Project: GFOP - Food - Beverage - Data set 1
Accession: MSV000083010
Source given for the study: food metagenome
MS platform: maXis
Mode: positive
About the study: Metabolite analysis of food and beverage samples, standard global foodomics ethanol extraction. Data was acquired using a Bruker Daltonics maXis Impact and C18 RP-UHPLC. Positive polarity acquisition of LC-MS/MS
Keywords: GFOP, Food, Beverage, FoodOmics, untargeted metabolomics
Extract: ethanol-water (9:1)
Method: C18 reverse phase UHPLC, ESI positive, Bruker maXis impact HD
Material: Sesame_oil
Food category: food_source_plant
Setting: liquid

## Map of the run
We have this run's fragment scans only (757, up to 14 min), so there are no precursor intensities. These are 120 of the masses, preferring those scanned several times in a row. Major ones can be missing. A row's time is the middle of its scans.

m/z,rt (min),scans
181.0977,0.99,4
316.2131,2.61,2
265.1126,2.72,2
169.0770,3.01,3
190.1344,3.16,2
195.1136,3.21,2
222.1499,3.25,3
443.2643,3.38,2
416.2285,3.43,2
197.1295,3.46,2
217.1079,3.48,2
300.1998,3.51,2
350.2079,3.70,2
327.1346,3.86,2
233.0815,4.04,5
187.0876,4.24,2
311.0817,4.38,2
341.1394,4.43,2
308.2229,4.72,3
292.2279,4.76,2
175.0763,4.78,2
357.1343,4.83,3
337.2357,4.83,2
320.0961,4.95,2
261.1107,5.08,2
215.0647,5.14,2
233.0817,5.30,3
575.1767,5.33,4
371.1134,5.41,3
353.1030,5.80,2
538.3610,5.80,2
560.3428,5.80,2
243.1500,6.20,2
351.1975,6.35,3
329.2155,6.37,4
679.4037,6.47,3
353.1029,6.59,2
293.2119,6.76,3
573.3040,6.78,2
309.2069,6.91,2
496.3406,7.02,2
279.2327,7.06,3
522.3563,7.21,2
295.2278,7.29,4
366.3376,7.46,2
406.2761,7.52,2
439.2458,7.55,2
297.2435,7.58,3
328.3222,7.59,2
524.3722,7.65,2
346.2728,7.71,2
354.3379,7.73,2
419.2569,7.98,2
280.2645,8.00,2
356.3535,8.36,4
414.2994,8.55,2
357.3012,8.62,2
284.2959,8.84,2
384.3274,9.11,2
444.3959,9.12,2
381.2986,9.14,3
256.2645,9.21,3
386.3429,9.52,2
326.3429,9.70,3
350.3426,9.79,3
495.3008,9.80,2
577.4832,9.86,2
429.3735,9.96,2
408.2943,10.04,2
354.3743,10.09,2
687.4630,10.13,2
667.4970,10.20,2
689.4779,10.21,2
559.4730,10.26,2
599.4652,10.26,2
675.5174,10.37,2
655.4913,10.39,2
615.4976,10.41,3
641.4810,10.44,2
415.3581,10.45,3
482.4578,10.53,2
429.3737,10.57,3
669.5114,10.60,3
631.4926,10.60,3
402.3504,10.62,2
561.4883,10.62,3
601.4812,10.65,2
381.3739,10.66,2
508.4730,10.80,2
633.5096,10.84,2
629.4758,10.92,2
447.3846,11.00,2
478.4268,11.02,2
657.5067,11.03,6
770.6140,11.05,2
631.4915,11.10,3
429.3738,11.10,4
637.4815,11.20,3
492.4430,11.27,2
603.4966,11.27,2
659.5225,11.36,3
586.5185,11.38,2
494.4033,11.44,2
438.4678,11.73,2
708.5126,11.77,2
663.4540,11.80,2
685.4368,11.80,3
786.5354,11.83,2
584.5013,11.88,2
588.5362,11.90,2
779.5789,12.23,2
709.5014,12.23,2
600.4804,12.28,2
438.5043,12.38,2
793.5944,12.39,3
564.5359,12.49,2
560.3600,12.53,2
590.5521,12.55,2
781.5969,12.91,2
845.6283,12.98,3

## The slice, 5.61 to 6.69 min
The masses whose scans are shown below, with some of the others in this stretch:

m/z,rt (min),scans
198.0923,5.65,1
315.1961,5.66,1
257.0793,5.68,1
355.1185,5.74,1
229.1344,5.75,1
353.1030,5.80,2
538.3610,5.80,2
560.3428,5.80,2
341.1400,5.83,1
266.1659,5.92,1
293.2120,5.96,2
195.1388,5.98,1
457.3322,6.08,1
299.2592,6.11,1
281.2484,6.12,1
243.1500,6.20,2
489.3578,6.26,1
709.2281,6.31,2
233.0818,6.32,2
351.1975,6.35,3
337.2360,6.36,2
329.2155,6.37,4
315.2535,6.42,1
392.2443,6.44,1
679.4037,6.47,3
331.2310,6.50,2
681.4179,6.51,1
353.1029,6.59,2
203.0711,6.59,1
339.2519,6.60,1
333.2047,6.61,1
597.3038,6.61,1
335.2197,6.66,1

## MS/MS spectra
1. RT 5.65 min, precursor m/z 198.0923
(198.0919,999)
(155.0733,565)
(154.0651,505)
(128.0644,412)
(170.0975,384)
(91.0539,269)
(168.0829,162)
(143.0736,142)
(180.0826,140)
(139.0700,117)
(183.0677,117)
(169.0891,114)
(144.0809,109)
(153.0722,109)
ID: Composition C13H12NO+; not identified further.
Fragment ions:
- 91.0539 C7H7+
- 143.0736 C10H9N+•
- 144.0809 C10H10N+
- 154.0651 C11H8N+
- 155.0733 C11H9N+•
- 168.0829 C12H10N+
- 169.0891 C12H11N+•
- 170.0975 C12H12N+
- 180.0826 C13H10N+

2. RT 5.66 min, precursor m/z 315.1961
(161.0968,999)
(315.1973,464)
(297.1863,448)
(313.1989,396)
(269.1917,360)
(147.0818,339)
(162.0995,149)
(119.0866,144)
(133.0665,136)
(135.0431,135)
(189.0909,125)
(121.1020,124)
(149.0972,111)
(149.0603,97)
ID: Composition C20H27O3+; not identified further.
Fragment ions:
- 119.0866 C9H11+
- 121.1020 C9H13+
- 133.0665 C9H9O+
- 147.0818 C10H11O+
- 149.0603 C9H9O2+
- 149.0972 C10H13O+
- 161.0968 C11H13O+
- 269.1917 C19H25O+
- 297.1863 C20H25O2+
- 315.1973 precursor

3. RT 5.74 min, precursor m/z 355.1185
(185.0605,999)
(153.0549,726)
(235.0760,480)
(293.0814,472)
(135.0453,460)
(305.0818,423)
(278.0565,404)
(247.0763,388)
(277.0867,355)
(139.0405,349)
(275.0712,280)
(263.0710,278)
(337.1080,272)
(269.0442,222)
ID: Composition C20H19O6+; not identified further.
Fragment ions:
- 135.0453 C8H7O2+
- 139.0405 C7H7O3+
- 153.0549 C8H9O3+
- 185.0605 C12H9O2+
- 235.0760 C16H11O2+
- 247.0763 C17H11O2+
- 263.0710 C17H11O3+
- 275.0712 C18H11O3+
- 277.0867 C18H13O3+
- 293.0814 C18H13O4+
- 305.0818 C19H13O4+
- 337.1080 C20H17O5+

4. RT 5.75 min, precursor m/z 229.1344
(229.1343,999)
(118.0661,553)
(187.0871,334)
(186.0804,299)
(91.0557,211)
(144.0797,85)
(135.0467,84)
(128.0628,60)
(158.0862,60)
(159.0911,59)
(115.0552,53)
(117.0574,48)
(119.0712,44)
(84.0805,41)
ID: Likely formula C14H16N2O ([M+H]+, ion C14H17N2O+).
Fragment ions:
- 84.0805 C5H10N+
- 91.0557 C7H7+
- 115.0552 C9H7+
- 118.0661 C8H8N+
- 128.0628 C10H8+•
- 186.0804 C11H10N2O+•
- 187.0871 C11H11N2O+
- 229.1343 precursor
Possible structures for C14H16N2O [M+H]+ (probability):
- 4-benzylidene-2-(2-methylpropyl)-1H-imidazol-5-one, CC(C)CC1=NC(=Cc2ccccc2)C(=O)N1 (0.19)
- something else (0.81)

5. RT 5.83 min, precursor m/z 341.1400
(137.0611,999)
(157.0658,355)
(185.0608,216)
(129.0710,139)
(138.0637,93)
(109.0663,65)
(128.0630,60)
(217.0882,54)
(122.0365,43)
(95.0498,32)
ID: Tentatively COc1cc(Cc2ccc(Cc3ccc(O)c(OC)c3)o2)ccc1O (C20H20O5, [M+H]+).
Fragment ions:
- 109.0663 C7H9O+
- 129.0710 C10H9+
- 137.0611 C8H9O2+
- 157.0658 C11H9O+
- 185.0608 C12H9O2+
- 217.0882 C13H13O3+
Possible structures for C20H20O5 [M+H]+ (probability):
- COc1cc(Cc2ccc(Cc3ccc(O)c(OC)c3)o2)ccc1O (0.54)
- something else (0.46)

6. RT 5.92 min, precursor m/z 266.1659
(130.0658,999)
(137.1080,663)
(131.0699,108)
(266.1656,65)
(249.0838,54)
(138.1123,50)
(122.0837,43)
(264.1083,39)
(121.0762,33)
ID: Ranked ion formulas (unconfirmed): C17H20N3+ 0.84. The first would be C17H19N3 as [M+H]+. Under C17H20N3+: fragments: 137.1080 C8H13N2+, 130.0658 C9H8N+. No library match.

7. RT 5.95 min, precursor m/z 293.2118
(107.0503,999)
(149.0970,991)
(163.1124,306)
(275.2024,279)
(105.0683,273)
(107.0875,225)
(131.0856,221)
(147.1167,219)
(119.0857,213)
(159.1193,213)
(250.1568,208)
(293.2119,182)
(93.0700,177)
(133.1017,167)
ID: Composition C18H29O3+; not identified further.
Fragment ions:
- 93.0700 C7H9+
- 107.0503 C7H7O+
- 119.0857 C9H11+
- 131.0856 C10H11+
- 133.1017 C10H13+
- 149.0970 C10H13O+
- 163.1124 C11H15O+
- 250.1568 C15H22O3+•
- 275.2024 C18H27O2+
- 293.2119 precursor
Possible structures for C18H28O3 [M+H]+ (probability):
- FA 18:4+1O, CCC=CCC1C(=O)C=CC1CCCCCCCC(=O)O (0.19)
- 10-OPDA, CCC=CCC1C=CC(=O)C1CCCCCCCC(=O)O (0.06)
- something else (0.75)

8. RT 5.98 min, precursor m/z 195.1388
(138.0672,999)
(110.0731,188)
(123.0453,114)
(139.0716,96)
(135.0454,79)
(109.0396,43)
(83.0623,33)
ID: Composition C12H19O2+; not identified further. A better scan would help confirm this.

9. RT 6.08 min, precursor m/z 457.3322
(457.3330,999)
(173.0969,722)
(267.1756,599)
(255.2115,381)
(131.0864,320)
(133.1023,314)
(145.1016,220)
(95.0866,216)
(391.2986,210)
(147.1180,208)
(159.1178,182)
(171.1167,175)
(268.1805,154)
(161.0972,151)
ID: Tentative composition C29H45O4+.
Fragment ions:
- 95.0866 C7H11+
- 131.0864 C10H11+
- 133.1023 C10H13+
- 145.1016 C11H13+
- 147.1180 C11H15+
- 159.1178 C12H15+
- 161.0972 C11H13O+
- 173.0969 C12H13O+
- 255.2115 C19H27+
- 267.1756 C19H23O+
- 457.3330 precursor
Possible structures for C29H44O4 [M+H]+ (probability):
- CC(C)C1=CC(=O)OC1C(O)C(C)C1CCC2C3CC=C4CC(O)CCC4(C)C3CCC12C (0.10)
- something else (0.90)

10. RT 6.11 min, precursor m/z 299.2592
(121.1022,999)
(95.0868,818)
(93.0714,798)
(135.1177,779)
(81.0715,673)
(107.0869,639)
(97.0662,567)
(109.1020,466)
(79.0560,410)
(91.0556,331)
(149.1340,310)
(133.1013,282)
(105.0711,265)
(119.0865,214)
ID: Level 3: related to the [M+H]+ ion of 11-deoxy Prostaglandin F1-beta, CCCCCC(O)C=CC1CCC(O)C1CCCCCCC(=O)O, with -C2H2O (-42.0106 Da). Formula C18H34O3, [M+H]+. The link is tentative.
Fragment ions:
- 81.0715 C6H9+
- 91.0556 C7H7+
- 93.0714 C7H9+
- 95.0868 C7H11+
- 105.0711 C8H9+
- 107.0869 C8H11+
- 109.1020 C8H13+
- 119.0865 C9H11+
- 121.1022 C9H13+
- 133.1013 C10H13+
- 135.1177 C10H15+
- 149.1340 C11H17+

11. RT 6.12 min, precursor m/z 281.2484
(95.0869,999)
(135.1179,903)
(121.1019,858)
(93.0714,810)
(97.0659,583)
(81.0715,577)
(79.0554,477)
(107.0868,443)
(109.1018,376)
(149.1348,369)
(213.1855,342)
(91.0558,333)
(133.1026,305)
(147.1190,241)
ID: Comes out with scan 10, and the two masses fit one molecule, C18H34O3, as [M+H]+ there and [M+H-H2O]+ here. So this ion is probably C18H33O2+.
Fragment ions:
- 79.0554 C6H7+
- 81.0715 C6H9+
- 91.0558 C7H7+
- 93.0714 C7H9+
- 95.0869 C7H11+
- 97.0659 C6H9O+
- 107.0868 C8H11+
- 109.1018 C8H13+
- 121.1019 C9H13+
- 133.1026 C10H13+
- 135.1179 C10H15+
- 213.1855 C13H25O2+

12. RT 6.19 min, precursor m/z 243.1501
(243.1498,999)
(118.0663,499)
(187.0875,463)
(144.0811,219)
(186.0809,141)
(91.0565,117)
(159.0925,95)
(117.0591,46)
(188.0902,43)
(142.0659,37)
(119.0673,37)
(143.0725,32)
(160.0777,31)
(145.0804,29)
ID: Likely formula C15H18N2O ([M+H]+, ion C15H19N2O+).
Fragment ions:
- 118.0663 C8H8N+
- 142.0659 C10H8N+
- 144.0811 C10H10N+
- 159.0925 C10H11N2+
- 160.0777 C10H10NO+
- 186.0809 C11H10N2O+•
- 187.0875 C11H11N2O+
- 243.1498 precursor
Possible structures for C15H18N2O [M+H]+ (probability):
- 5-benzylidene-3-butyl-2-methylimidazol-4-one, CCCCN1C(=O)C(=Cc2ccccc2)N=C1C (0.27)
- something else (0.73)

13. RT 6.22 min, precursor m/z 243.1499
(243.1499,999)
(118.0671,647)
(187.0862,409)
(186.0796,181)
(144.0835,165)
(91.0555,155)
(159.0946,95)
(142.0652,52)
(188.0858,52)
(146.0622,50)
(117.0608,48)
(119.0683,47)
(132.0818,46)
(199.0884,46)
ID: Composition C15H19N2O+; not identified further. A better scan would help confirm this.

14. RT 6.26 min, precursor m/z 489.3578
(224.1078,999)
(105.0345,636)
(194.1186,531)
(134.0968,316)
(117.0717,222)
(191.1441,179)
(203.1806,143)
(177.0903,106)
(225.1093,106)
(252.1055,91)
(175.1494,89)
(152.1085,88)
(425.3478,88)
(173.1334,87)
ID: Tentative composition C30H49O5+. A better scan would help confirm this. Much of the strong signal is not assigned to this ion.

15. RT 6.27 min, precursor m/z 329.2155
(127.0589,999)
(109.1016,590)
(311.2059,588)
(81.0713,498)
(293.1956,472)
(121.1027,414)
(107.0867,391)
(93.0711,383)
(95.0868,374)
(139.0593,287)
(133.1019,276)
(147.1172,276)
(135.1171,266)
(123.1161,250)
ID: Tentative composition C18H33O3S+.
Fragment ions:
- 81.0713 C6H9+
- 93.0711 C7H9+
- 95.0868 C7H11+
- 107.0867 C8H11+
- 109.1016 C8H13+
- 121.1027 C9H13+
- 127.0589 C7H11S+
- 133.1019 C10H13+
- 135.1171 C10H15+
- 139.0593 C8H11S+
- 147.1172 C11H15+
- 293.1956 C18H29OS+
- 311.2059 C18H31O2S+

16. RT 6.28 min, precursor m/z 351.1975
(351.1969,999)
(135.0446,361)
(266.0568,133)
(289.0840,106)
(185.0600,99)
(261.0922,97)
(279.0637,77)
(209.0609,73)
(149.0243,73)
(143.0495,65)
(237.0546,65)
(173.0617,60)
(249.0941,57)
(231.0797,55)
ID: Tentative composition C18H32NaO3S+. This ion alone may not settle the call.

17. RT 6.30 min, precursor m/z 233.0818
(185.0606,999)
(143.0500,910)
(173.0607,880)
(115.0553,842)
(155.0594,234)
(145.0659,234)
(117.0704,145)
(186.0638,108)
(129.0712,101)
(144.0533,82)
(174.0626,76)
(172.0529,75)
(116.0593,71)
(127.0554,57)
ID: Composition C13H13O4+; not identified further.
Fragment ions:
- 115.0553 C9H7+
- 117.0704 C9H9+
- 127.0554 C10H7+
- 129.0712 C10H9+
- 143.0500 C10H7O+
- 145.0659 C10H9O+
- 173.0607 C11H9O2+
- 185.0606 C12H9O2+

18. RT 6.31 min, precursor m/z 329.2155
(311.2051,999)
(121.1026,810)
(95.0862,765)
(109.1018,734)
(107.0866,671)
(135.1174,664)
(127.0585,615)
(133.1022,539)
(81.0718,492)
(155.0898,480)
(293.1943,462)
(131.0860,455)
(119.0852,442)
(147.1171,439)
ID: Tentative composition C18H33O3S+.
Fragment ions:
- 95.0862 C7H11+
- 107.0866 C8H11+
- 109.1018 C8H13+
- 121.1026 C9H13+
- 127.0585 C7H11S+
- 131.0860 C10H11+
- 133.1022 C10H13+
- 135.1174 C10H15+
- 147.1171 C11H15+
- 155.0898 C9H15S+
- 293.1943 C18H29OS+
- 311.2051 C18H31O2S+

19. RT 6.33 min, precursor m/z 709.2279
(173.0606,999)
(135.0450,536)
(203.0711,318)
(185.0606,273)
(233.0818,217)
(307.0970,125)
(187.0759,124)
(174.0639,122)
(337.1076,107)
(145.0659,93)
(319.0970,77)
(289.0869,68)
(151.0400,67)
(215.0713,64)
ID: Composition C40H37O12+; not identified further.
Fragment ions:
- 135.0450 C8H7O2+
- 145.0659 C10H9O+
- 151.0400 C8H7O3+
- 173.0606 C11H9O2+
- 185.0606 C12H9O2+
- 187.0759 C12H11O2+
- 203.0711 C12H11O3+
- 215.0713 C13H11O3+
- 233.0818 C13H13O4+
- 289.0869 C19H13O3+
- 307.0970 C19H15O4+
- 319.0970 C20H15O4+
- 337.1076 C20H17O5+

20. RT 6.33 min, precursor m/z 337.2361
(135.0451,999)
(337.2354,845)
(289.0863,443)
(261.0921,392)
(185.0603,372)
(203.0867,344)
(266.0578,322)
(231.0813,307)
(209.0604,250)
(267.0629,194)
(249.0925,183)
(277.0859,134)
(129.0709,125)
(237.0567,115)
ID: Tentative composition C18H34NaO4+. A better scan would help confirm this. Much of the strong signal is not assigned to this ion.

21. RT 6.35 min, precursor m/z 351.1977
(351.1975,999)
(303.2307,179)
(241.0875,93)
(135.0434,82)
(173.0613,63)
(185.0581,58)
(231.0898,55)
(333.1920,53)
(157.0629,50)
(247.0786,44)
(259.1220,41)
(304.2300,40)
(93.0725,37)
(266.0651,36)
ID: Tentative composition C18H32NaO3S+. This ion alone may not settle the call.
Fragment ions:
- 135.0434 C6H8NaO2+
- 241.0875 C10H18NaO3S+
- 303.2307 C18H32NaO2+
- 351.1975 precursor

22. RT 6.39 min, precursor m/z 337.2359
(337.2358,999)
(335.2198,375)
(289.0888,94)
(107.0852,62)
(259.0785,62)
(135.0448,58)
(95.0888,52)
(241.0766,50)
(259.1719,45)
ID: Tentative composition C18H34NaO4+.

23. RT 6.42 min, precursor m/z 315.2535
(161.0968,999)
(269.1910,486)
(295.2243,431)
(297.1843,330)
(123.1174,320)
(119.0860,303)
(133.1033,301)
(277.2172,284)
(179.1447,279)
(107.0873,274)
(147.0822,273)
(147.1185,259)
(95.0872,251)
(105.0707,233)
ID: Tentative composition C18H35O4+.
Fragment ions:
- 95.0872 C7H11+
- 105.0707 C8H9+
- 107.0873 C8H11+
- 119.0860 C9H11+
- 123.1174 C9H15+
- 147.0822 C10H11O+
- 147.1185 C11H15+
- 161.0968 C11H13O+

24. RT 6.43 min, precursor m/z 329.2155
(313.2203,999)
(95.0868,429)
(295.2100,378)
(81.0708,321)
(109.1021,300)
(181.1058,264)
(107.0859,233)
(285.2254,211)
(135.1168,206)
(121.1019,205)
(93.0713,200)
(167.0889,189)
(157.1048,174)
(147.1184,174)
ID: Tentative composition C18H33O3S+. A better scan would help confirm this.
Fragment ions:
- 81.0708 C6H9+
- 93.0713 C7H9+
- 95.0868 C7H11+
- 107.0859 C8H11+
- 109.1021 C8H13+
- 121.1019 C9H13+
- 135.1168 C10H15+
- 147.1184 C11H15+
- 157.1048 C9H17S+
- 181.1058 C11H17S+
- 285.2254 C17H33OS+

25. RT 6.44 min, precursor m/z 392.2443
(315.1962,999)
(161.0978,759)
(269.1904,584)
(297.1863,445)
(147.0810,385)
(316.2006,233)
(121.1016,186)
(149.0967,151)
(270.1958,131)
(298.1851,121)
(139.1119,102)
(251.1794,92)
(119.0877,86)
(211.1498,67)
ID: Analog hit: 6-acetyloxy-7-ethenyl-1,4a,7-trimethyl-3,4,4b,5,6,8,10,10a-octahydro-2H-phenanthrene-1-carboxylic acid | C=CC1(C)CC2=CCC3C(C)(C(=O)O)CCCC3(C)C2CC1OC(C)=O | [M+NH4]+ | delta +13.9793 | +O -H2. Likely C22H30O5, observed as [M+NH4]+. The formula is firmer than the structure.
Fragment ions:
- 121.1016 C9H13+
- 139.1119 C9H15O+
- 147.0810 C10H11O+
- 149.0967 C10H13O+
- 161.0978 C11H13O+
- 269.1904 C19H25O+
- 297.1863 C20H25O2+
- 315.1962 C20H27O3+

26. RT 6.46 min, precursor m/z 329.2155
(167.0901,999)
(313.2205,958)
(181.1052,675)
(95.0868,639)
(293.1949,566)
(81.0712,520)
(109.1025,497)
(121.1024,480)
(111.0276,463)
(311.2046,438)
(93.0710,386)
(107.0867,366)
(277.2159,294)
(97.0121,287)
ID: Tentative composition C18H33O3S+. A better scan would help confirm this.
Fragment ions:
- 81.0712 C6H9+
- 93.0710 C7H9+
- 95.0868 C7H11+
- 97.0121 C5H5S+
- 107.0867 C8H11+
- 109.1025 C8H13+
- 111.0276 C6H7S+
- 121.1024 C9H13+
- 167.0901 C10H15S+
- 181.1052 C11H17S+
- 293.1949 C18H29OS+
- 311.2046 C18H31O2S+

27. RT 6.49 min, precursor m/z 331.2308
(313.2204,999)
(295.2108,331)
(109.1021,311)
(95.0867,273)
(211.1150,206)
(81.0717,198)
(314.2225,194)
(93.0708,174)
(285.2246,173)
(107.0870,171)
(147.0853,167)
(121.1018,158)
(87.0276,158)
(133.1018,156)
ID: Likely formula C18H34O3S ([M+H]+, ion C18H35O3S+).
Fragment ions:
- 87.0276 C4H7S+
- 93.0708 C7H9+
- 95.0867 C7H11+
- 107.0870 C8H11+
- 109.1021 C8H13+
- 121.1018 C9H13+
- 133.1018 C10H13+
- 147.0853 C7H15OS+
- 295.2108 C18H31OS+
- 313.2204 C18H33O2S+
Possible structures for C18H34O3S [M+H]+ (probability):
- O=C(O)CCCCCCCC1CCC(CCCCCCO)S1 (in silico) (0.07)
- 8-[3-[(2R)-2-hydroxyoctyl]thiiran-2-yl]octanoic acid, CCCCCCC(O)CC1SC1CCCCCCCC(=O)O (0.04)
- something else (0.89)

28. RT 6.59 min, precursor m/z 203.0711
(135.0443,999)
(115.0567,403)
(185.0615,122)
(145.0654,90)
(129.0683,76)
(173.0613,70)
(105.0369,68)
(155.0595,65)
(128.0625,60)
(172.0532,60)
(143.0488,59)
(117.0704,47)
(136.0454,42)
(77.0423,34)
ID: Likely formula C12H10O3 ([M+H]+, ion C12H11O3+).
Fragment ions:
- 117.0704 C9H9+
- 135.0443 C8H7O2+
- 145.0654 C10H9O+
- 173.0613 C11H9O2+
- 185.0615 C12H9O2+

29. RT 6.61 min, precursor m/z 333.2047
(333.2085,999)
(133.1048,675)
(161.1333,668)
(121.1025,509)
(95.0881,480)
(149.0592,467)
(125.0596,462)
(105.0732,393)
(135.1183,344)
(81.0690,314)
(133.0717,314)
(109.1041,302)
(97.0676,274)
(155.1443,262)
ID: Composition C18H30NaO4+; not identified further. This ion alone may not settle the call.
Fragment ions:
- 121.1025 C9H13+
- 125.0596 C7H9O2+
- 135.1183 C10H15+
- 149.0592 C7H10NaO2+
- 155.1443 C10H19O+
- 161.1333 C12H17+
- 333.2085 precursor

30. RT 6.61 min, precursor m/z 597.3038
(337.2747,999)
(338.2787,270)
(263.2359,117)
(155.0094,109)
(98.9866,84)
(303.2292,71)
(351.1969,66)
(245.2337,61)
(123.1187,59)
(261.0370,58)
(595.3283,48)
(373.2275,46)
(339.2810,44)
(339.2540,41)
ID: A weak lead: LPI 18:2, C27H49O12P, [M+H]+. A better scan would help confirm this.
Fragment ions:
- 123.1187 C9H15+
- 337.2747 C21H37O3+
- 339.2540 C20H35O4+
- 351.1969 C16H32O6P+

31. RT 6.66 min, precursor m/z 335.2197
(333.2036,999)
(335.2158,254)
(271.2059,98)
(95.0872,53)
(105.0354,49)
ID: Composition C18H32NaO4+; not identified further. This ion alone may not settle the call.

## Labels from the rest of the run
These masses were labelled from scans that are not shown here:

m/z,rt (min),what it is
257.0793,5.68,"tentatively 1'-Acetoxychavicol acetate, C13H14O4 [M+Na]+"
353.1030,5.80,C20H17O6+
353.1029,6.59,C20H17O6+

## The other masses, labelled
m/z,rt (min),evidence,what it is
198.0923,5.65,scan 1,C13H12NO+
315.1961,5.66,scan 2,C20H27O3+
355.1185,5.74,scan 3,C20H19O6+
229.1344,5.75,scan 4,probably C14H16N2O [M+H]+
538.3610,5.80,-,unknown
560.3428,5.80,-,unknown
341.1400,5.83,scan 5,"tentatively COc1cc(Cc2ccc(Cc3ccc(O)c(OC)c3)o2)ccc1O, C20H20O5 [M+H]+"
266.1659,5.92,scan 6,unknown
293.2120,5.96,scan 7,C18H29O3+
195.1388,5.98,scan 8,probably C12H19O2+
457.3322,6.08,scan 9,tentatively C29H45O4+
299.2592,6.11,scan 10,probably C18H34O3 [M+H]+
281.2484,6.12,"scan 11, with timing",probably [M+H-H2O]+ of the molecule that gives 299.2592 (C18H34O3)
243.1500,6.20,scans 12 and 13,probably C15H18N2O [M+H]+
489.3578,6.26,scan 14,tentatively C30H49O5+ (the spectrum may be mixed)
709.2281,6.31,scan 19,C40H37O12+
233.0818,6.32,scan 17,C13H13O4+
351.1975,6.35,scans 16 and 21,tentatively C18H32NaO3S+
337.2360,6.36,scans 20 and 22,tentatively C18H34NaO4+ (the spectrum may be mixed)
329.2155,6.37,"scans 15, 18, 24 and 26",tentatively C18H33O3S+
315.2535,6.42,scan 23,tentatively C18H35O4+
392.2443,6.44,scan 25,probably C22H30O5 [M+NH4]+
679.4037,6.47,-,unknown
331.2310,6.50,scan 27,probably C18H34O3S [M+H]+
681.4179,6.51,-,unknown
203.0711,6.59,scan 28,probably C12H10O3 [M+H]+
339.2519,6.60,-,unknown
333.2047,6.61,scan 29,probably C18H30NaO4+
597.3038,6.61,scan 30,"tentatively LPI 18:2, C27H49O12P [M+H]+"
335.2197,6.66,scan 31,probably C18H32NaO4+

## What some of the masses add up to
- At 6.11 min, 2 masses probably come from one molecule, C18H34O3: 299.2592 [M+H]+ and 281.2484 [M+H-H2O]+.